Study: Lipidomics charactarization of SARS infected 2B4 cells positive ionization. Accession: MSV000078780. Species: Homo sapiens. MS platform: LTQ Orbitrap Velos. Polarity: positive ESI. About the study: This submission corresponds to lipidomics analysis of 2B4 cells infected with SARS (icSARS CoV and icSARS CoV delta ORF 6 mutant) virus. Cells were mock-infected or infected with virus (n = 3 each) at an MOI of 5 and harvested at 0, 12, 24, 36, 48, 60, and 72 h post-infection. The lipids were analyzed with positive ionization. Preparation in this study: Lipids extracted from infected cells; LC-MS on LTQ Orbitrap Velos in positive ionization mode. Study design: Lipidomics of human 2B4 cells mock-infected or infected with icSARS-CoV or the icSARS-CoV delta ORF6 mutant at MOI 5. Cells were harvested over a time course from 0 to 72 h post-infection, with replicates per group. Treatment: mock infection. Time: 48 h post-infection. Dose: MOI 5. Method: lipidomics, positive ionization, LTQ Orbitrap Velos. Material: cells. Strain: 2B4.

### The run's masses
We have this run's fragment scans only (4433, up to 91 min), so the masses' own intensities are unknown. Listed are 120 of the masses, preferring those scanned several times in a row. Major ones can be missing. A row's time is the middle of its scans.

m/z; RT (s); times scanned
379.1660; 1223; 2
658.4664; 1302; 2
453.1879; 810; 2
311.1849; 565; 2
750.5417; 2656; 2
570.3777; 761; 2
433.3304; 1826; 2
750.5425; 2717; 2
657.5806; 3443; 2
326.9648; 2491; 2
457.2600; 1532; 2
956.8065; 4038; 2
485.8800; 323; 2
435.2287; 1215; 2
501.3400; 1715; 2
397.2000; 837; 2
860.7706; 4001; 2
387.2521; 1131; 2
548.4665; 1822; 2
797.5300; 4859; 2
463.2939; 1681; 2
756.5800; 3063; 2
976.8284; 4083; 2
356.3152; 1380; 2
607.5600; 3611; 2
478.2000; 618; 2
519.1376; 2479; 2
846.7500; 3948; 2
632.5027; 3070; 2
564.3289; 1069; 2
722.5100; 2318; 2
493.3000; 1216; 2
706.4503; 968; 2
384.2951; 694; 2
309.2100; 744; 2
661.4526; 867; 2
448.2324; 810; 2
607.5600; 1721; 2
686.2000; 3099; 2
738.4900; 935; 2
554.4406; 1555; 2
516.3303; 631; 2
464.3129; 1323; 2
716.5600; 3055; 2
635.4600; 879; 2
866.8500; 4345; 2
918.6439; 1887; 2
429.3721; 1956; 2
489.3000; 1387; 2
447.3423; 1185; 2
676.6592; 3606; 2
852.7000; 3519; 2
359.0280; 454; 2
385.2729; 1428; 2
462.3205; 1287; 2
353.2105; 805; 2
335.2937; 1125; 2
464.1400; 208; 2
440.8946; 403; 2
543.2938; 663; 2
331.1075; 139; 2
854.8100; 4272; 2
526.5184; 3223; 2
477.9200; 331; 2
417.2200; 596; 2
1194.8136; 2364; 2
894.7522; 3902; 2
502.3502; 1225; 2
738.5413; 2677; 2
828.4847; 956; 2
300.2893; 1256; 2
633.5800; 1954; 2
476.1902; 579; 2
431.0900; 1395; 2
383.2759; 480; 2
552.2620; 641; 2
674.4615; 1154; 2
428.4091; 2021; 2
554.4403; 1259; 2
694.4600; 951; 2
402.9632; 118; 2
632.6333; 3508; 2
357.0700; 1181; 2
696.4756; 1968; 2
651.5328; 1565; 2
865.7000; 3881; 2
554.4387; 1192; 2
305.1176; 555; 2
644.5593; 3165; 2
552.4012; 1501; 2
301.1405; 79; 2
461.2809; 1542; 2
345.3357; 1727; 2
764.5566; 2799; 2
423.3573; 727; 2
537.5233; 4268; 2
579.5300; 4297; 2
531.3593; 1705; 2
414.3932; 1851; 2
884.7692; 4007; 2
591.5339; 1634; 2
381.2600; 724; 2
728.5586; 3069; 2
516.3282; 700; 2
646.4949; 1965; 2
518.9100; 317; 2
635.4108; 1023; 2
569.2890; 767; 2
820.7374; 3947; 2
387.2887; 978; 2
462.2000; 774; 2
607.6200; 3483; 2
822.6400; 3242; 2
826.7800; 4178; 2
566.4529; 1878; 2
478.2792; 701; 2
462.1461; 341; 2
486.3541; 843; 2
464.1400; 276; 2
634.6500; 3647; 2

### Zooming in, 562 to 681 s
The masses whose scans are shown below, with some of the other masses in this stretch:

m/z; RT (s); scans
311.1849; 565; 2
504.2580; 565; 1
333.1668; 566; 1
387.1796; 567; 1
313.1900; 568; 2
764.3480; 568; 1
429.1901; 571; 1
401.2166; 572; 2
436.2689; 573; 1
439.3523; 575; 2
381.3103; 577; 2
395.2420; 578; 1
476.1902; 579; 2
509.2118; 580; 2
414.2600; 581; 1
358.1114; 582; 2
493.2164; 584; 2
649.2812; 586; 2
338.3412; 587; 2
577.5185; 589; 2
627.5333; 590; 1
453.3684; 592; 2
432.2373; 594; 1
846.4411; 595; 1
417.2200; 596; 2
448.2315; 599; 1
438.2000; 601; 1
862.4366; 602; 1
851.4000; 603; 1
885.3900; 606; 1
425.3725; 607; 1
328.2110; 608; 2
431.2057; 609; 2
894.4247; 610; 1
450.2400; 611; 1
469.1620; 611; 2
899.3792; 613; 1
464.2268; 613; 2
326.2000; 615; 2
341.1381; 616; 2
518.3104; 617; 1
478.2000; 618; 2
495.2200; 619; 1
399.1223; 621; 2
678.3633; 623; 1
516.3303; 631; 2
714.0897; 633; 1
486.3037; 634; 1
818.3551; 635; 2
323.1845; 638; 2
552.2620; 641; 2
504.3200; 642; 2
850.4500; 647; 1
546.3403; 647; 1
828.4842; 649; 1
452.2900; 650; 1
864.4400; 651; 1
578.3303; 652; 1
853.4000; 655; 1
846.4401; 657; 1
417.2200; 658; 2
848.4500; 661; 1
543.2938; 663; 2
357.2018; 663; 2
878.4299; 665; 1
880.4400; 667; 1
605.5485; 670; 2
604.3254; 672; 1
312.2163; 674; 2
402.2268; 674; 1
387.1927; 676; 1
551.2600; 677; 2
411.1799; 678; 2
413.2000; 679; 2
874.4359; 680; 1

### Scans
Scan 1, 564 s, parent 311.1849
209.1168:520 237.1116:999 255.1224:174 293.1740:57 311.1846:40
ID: C17H27O5+; most likely C17H26O5 as [M+H]+. No structure assigned. Estimated probability 0.83.
Assigned peaks:
- 209.1168 C12H17O3+
- 237.1116 C13H17O4+
- 255.1224 C13H19O5+
- 293.1740 C17H25O4+
- 311.1846 C17H27O5+ precursor

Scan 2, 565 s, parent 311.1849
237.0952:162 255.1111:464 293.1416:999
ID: Best ion formula, uncertain: C17H27O5+. A better scan would help confirm this. Much of the strong signal is not assigned to this ion.

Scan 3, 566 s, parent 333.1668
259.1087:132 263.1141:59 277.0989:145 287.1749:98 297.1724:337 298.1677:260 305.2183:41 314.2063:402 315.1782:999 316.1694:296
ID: Comes out with scan 1, and together they fit one molecule, C17H26O5, as [M+H]+ there and [M+Na]+ here. The ion is then C17H26NaO5+.

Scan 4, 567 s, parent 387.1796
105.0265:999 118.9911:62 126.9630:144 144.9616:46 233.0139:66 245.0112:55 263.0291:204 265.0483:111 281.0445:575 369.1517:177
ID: Best ion formula, uncertain: C22H27O6+. A better scan would help confirm this. Much of the strong signal is not assigned to this ion.

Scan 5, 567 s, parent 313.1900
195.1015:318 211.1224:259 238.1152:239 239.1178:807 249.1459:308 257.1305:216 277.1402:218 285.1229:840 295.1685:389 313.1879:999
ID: No annotation.

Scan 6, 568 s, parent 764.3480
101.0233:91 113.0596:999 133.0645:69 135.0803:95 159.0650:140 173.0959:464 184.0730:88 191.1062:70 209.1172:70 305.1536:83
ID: C38H54NO15+; most likely C38H50O15 as [M+NH4]+. No structure assigned. Estimated probability 0.73.
Assigned peaks:
- 101.0233 C4H5O3+
- 113.0596 C6H9O2+
- 133.0645 C9H9O+
- 135.0803 C9H11O+
- 159.0650 C7H11O4+
- 173.0959 C12H13O+
- 191.1062 C12H15O2+
- 209.1172 C12H17O3+
- 305.1536 C21H21O2+

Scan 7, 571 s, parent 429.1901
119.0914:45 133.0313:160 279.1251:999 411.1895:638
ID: Ion formula C24H29O7+; adduct and structure open. A better scan would help confirm this.

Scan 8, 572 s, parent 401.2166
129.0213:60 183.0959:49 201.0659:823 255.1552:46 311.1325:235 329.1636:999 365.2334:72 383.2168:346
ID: Ion formula C20H33O8+; adduct and structure open. A better scan would help confirm this. Much of the strong signal is not assigned to this ion.

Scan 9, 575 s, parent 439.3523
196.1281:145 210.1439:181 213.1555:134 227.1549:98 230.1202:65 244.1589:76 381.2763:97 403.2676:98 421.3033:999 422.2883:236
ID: Best ion formula, uncertain: C25H47N2O4+. A better scan would help confirm this. Much of the strong signal is not assigned to this ion.

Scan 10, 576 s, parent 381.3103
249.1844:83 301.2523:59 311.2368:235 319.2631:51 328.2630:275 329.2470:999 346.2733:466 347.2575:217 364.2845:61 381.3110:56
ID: Best ion formula, uncertain: C22H41N2O3+. The call may need more than this one scan. Much of the strong signal is not assigned to this ion.

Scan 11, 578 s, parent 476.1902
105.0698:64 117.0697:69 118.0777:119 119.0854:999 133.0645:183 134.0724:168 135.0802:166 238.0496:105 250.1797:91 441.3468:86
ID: Best ion formula, uncertain: C24H30NO9+. Another ion of the same compound would help confirm this. Estimated probability 0.55.
Assigned peaks:
- 105.0698 C8H9+
- 117.0697 C9H9+
- 118.0777 C9H10+•
- 119.0854 C9H11+
- 133.0645 C9H9O+
- 134.0724 C9H10O+•
- 135.0802 C9H11O+
- 238.0496 C14H8NO3+
- 250.1797 C15H24NO2+

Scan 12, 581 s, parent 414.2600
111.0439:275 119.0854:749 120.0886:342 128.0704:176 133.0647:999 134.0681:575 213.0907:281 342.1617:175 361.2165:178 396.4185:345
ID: By mass alone: 128.0704 C6H10NO2+, 119.0854 C9H11+, 111.0439 C6H7O2+.

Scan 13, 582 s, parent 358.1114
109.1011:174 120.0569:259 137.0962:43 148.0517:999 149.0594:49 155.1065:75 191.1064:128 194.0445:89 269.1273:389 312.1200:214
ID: By mass alone: 155.1065 C9H15O2+, 109.1011 C8H13+.

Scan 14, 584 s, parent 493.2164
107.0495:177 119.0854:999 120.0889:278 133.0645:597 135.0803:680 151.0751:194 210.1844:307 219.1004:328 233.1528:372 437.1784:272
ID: Best ion formula, uncertain: C24H33N2O9+. A better scan would help confirm this. Estimated probability 0.71.
Assigned peaks:
- 107.0495 C7H7O+
- 119.0854 C9H11+
- 133.0645 C9H9O+
- 135.0803 C9H11O+
- 151.0751 C9H11O2+
- 210.1844 C13H24NO+
- 219.1004 C13H15O3+
- 233.1528 C15H21O2+

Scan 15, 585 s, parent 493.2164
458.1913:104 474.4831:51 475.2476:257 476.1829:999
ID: Best ion formula, uncertain: C24H33N2O9+. A better scan would help confirm this.

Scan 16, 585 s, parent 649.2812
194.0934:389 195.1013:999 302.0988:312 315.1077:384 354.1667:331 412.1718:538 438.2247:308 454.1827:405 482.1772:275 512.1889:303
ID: Unknown.

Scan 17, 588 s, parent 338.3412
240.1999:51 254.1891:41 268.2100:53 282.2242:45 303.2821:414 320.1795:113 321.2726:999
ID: Ion formula C22H44NO+; adduct and structure open. A better scan would help confirm this. Much of the strong signal is not assigned to this ion.

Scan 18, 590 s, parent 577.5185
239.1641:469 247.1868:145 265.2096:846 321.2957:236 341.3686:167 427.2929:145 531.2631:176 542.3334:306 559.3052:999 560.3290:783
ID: Ion formula C37H69O4+; adduct and structure open. A better scan would help confirm this. Much of the strong signal is not assigned to this ion.

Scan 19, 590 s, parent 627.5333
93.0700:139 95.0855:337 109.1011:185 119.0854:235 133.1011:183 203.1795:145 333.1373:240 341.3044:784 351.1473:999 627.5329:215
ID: Best ion formula, uncertain: C41H71O4+. Estimated probability 0.74.
Assigned peaks:
- 93.0700 C7H9+
- 95.0855 C7H11+
- 109.1011 C8H13+
- 119.0854 C9H11+
- 133.1011 C10H13+
- 203.1795 C15H23+
- 341.3044 C21H41O3+
- 627.5329 C41H71O4+ precursor

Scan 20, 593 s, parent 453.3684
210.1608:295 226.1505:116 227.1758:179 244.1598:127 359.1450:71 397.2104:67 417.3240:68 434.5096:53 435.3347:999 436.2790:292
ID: Best ion formula, uncertain: C26H49N2O4+. A better scan would help confirm this. Estimated probability 0.84.
Assigned peaks:
- 227.1758 C12H23N2O2+
- 435.3347 C26H45NO4+•

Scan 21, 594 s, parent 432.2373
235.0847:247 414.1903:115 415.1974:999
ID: Best ion formula, uncertain: C24H34NO6+. A better scan would help confirm this.

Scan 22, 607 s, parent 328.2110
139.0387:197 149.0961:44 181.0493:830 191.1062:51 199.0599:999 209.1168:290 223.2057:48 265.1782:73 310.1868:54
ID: C17H30NO5+; most likely C17H26O5 as [M+NH4]+. No structure assigned. A better scan would help confirm this. Estimated probability 0.82.
Assigned peaks:
- 139.0387 C7H7O3+
- 149.0961 C10H13O+
- 199.0599 C9H11O5+
- 209.1168 C12H17O3+
- 223.2057 C15H27O+

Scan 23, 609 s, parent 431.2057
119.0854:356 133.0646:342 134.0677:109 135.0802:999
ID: Tentative formulas, best first: C24H31O7+ 0.71. If right, neutral C24H30O7, [M+H]+. Assuming C24H31O7+: fragments: 135.0802 C9H11O+, 133.0646 C9H9O+, 119.0854 C9H11+.

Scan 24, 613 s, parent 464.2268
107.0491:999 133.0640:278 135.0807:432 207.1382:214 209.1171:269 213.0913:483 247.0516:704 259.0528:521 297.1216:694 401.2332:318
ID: Best ion formula, uncertain: C24H34NO8+. Another ion of the same compound would help confirm this.

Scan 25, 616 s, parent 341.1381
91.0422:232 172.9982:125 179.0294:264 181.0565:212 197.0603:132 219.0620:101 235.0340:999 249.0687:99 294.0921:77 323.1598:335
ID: Ion formula C20H21O5+; adduct and structure open. A better scan would help confirm this. Much of the strong signal is not assigned to this ion.

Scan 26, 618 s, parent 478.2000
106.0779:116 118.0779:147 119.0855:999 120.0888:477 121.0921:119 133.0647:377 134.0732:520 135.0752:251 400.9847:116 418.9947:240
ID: By mass alone: 119.0855 C9H11+.

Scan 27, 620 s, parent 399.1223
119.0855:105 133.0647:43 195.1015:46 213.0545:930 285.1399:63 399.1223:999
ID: Best ion formula, uncertain: C25H19O5+. Estimated probability 0.66. Likely class: Benzene and substituted derivatives.
Ranked candidates for C25H18O5 [M+H]+:
- 0.24 bis[4-(4-hydroxyphenoxy)phenyl]methanone, O=C(c1ccc(Oc2ccc(O)cc2)cc1)c1ccc(Oc2ccc(O)cc2)cc1
- 0.09 bis[4-hydroxy-2-(4-hydroxyphenyl)phenyl]methanone, O=C(c1ccc(O)cc1-c1ccc(O)cc1)c1ccc(O)cc1-c1ccc(O)cc1
- 0.07 bis[4-(3-hydroxyphenoxy)phenyl]methanone, O=C(c1ccc(Oc2cccc(O)c2)cc1)c1ccc(Oc2cccc(O)c2)cc1
- 0.05 bis[4-(2-hydroxyphenoxy)phenyl]methanone, O=C(c1ccc(Oc2ccccc2O)cc1)c1ccc(Oc2ccccc2O)cc1
- 0.04 bis[3-hydroxy-2-(4-hydroxyphenyl)phenyl]methanone, O=C(c1cccc(O)c1-c1ccc(O)cc1)c1cccc(O)c1-c1ccc(O)cc1
- 0.51 something else
Assigned peaks:
- 119.0855 C9H11+
- 133.0647 C9H9O+
- 213.0545 C13H9O3+
- 399.1223 C25H19O5+ precursor

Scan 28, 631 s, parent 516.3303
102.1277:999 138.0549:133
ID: Tentative formulas, best first: C30H46NO6+ 0.89. Assuming C30H46NO6+: assigned ions: 138.0549 C7H8NO2+, 102.1277 C6H16N+.

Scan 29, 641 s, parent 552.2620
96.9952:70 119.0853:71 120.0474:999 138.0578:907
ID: By mass alone: 119.0853 C9H11+. Tentative formulas, best first: C28H42NO8S+ 0.09.

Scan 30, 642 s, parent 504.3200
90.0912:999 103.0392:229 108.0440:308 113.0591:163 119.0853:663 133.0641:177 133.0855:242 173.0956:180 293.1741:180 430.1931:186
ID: By mass alone: 133.0855 C6H13O3+, 119.0853 C9H11+, 108.0440 C6H6NO+, 103.0392 C4H7O3+, 90.0912 C4H12NO+. Possible markers: 133.0855 (polyethylene glycol unit).

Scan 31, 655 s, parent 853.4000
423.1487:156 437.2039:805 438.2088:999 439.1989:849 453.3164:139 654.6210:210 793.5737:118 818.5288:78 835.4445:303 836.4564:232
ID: Best ion formula, uncertain: C47H57N4O11+. Estimated probability 0.55.
Assigned peaks:
- 423.1487 C30H19N2O+
- 438.2088 C17H32N3O10+

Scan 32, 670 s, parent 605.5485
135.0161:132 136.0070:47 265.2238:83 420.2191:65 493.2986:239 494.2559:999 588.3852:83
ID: Best ion formula, uncertain: C39H73O4+. A better scan would help confirm this. Much of the strong signal is not assigned to this ion.

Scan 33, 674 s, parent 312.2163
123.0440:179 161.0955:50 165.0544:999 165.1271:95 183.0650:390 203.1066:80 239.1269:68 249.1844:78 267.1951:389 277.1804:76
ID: C17H30NO4+; most likely C17H26O4 as [M+NH4]+. No structure assigned. Estimated probability 0.87.
Assigned peaks:
- 123.0440 C7H7O2+
- 161.0955 C11H13O+
- 165.0544 C9H9O3+
- 165.1271 C11H17O+
- 183.0650 C9H11O4+
- 239.1269 C13H19O4+
- 249.1844 C16H25O2+
- 267.1951 C16H27O3+
- 277.1804 C17H25O3+

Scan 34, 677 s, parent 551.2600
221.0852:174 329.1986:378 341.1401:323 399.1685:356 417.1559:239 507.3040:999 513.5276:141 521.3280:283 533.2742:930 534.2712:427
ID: Best ion formula, uncertain: C30H40NaO8+. A better scan would help confirm this.

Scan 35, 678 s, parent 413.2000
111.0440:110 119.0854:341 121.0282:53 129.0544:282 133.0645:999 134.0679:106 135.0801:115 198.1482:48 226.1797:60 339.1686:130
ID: By mass alone: 135.0801 C9H11O+, 129.0544 C6H9O3+, 119.0854 C9H11+, 111.0440 C6H7O2+.

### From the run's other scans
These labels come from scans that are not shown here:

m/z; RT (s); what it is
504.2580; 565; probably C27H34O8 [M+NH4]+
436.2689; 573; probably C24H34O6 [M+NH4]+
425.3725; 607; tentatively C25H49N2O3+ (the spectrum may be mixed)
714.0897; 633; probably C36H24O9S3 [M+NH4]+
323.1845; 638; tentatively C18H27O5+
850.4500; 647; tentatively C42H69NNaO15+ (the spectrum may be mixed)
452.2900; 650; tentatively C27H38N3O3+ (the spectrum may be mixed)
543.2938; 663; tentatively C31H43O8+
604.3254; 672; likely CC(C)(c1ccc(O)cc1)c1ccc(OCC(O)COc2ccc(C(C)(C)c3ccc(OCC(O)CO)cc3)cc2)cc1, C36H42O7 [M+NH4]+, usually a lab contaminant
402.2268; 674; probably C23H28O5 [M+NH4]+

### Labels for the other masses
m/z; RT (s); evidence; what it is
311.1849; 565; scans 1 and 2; probably C17H26O5 [M+H]+
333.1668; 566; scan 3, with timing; probably [M+Na]+ of the molecule that gives 311.1849 (C17H26O5)
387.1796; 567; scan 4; tentatively C22H27O6+ (the spectrum may be mixed)
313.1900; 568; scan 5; unassigned
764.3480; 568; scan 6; probably C38H50O15 [M+NH4]+
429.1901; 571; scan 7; probably C24H29O7+
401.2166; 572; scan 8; probably C20H33O8+ (the spectrum may be mixed)
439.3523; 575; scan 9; tentatively C25H47N2O4+ (the spectrum may be mixed)
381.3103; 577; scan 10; tentatively C22H41N2O3+ (the spectrum may be mixed)
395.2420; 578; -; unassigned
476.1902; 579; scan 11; tentatively C24H30NO9+
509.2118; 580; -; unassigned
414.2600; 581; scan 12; unassigned
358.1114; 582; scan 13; unassigned
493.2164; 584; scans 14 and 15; tentatively C24H33N2O9+
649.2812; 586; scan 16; unassigned
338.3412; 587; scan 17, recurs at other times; probably C22H44NO+ (the spectrum may be mixed) (perhaps background, or a peak's tail)
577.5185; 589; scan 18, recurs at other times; probably C37H69O4+ (the spectrum may be mixed) (perhaps background, or a peak's tail)
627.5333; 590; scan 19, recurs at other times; tentatively C41H71O4+ (perhaps background, or a peak's tail)
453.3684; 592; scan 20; tentatively C26H49N2O4+
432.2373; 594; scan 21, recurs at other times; tentatively C24H34NO6+ (perhaps background, or a peak's tail)
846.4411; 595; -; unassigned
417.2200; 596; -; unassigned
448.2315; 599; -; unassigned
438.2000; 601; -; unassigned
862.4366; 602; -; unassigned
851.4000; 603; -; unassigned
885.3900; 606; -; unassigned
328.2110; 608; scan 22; probably C17H26O5 [M+NH4]+
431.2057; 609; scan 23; unassigned
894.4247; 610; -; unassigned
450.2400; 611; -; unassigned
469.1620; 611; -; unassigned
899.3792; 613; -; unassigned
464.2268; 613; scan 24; tentatively C24H34NO8+
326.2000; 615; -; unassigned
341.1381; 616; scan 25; probably C20H21O5+ (the spectrum may be mixed)
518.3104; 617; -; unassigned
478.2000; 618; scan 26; unassigned
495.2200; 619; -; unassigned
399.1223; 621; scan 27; tentatively C25H19O5+
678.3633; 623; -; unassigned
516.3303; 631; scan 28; unassigned
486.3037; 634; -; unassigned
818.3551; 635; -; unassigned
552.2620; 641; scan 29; unassigned
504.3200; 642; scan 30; unassigned
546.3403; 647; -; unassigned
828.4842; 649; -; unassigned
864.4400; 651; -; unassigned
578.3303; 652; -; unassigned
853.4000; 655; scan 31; tentatively C47H57N4O11+
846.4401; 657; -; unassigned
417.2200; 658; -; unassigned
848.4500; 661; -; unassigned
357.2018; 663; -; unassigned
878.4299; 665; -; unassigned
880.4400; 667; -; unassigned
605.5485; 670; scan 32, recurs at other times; tentatively C39H73O4+ (the spectrum may be mixed) (perhaps background, or a peak's tail)
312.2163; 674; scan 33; probably C17H26O4 [M+NH4]+
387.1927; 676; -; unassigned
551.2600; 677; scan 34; tentatively C30H40NaO8+
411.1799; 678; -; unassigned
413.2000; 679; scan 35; unassigned
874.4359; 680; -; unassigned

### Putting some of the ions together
- At 565 s, 2 masses probably come from one molecule, C17H26O5: 311.1849 [M+H]+ and 333.1668 [M+Na]+.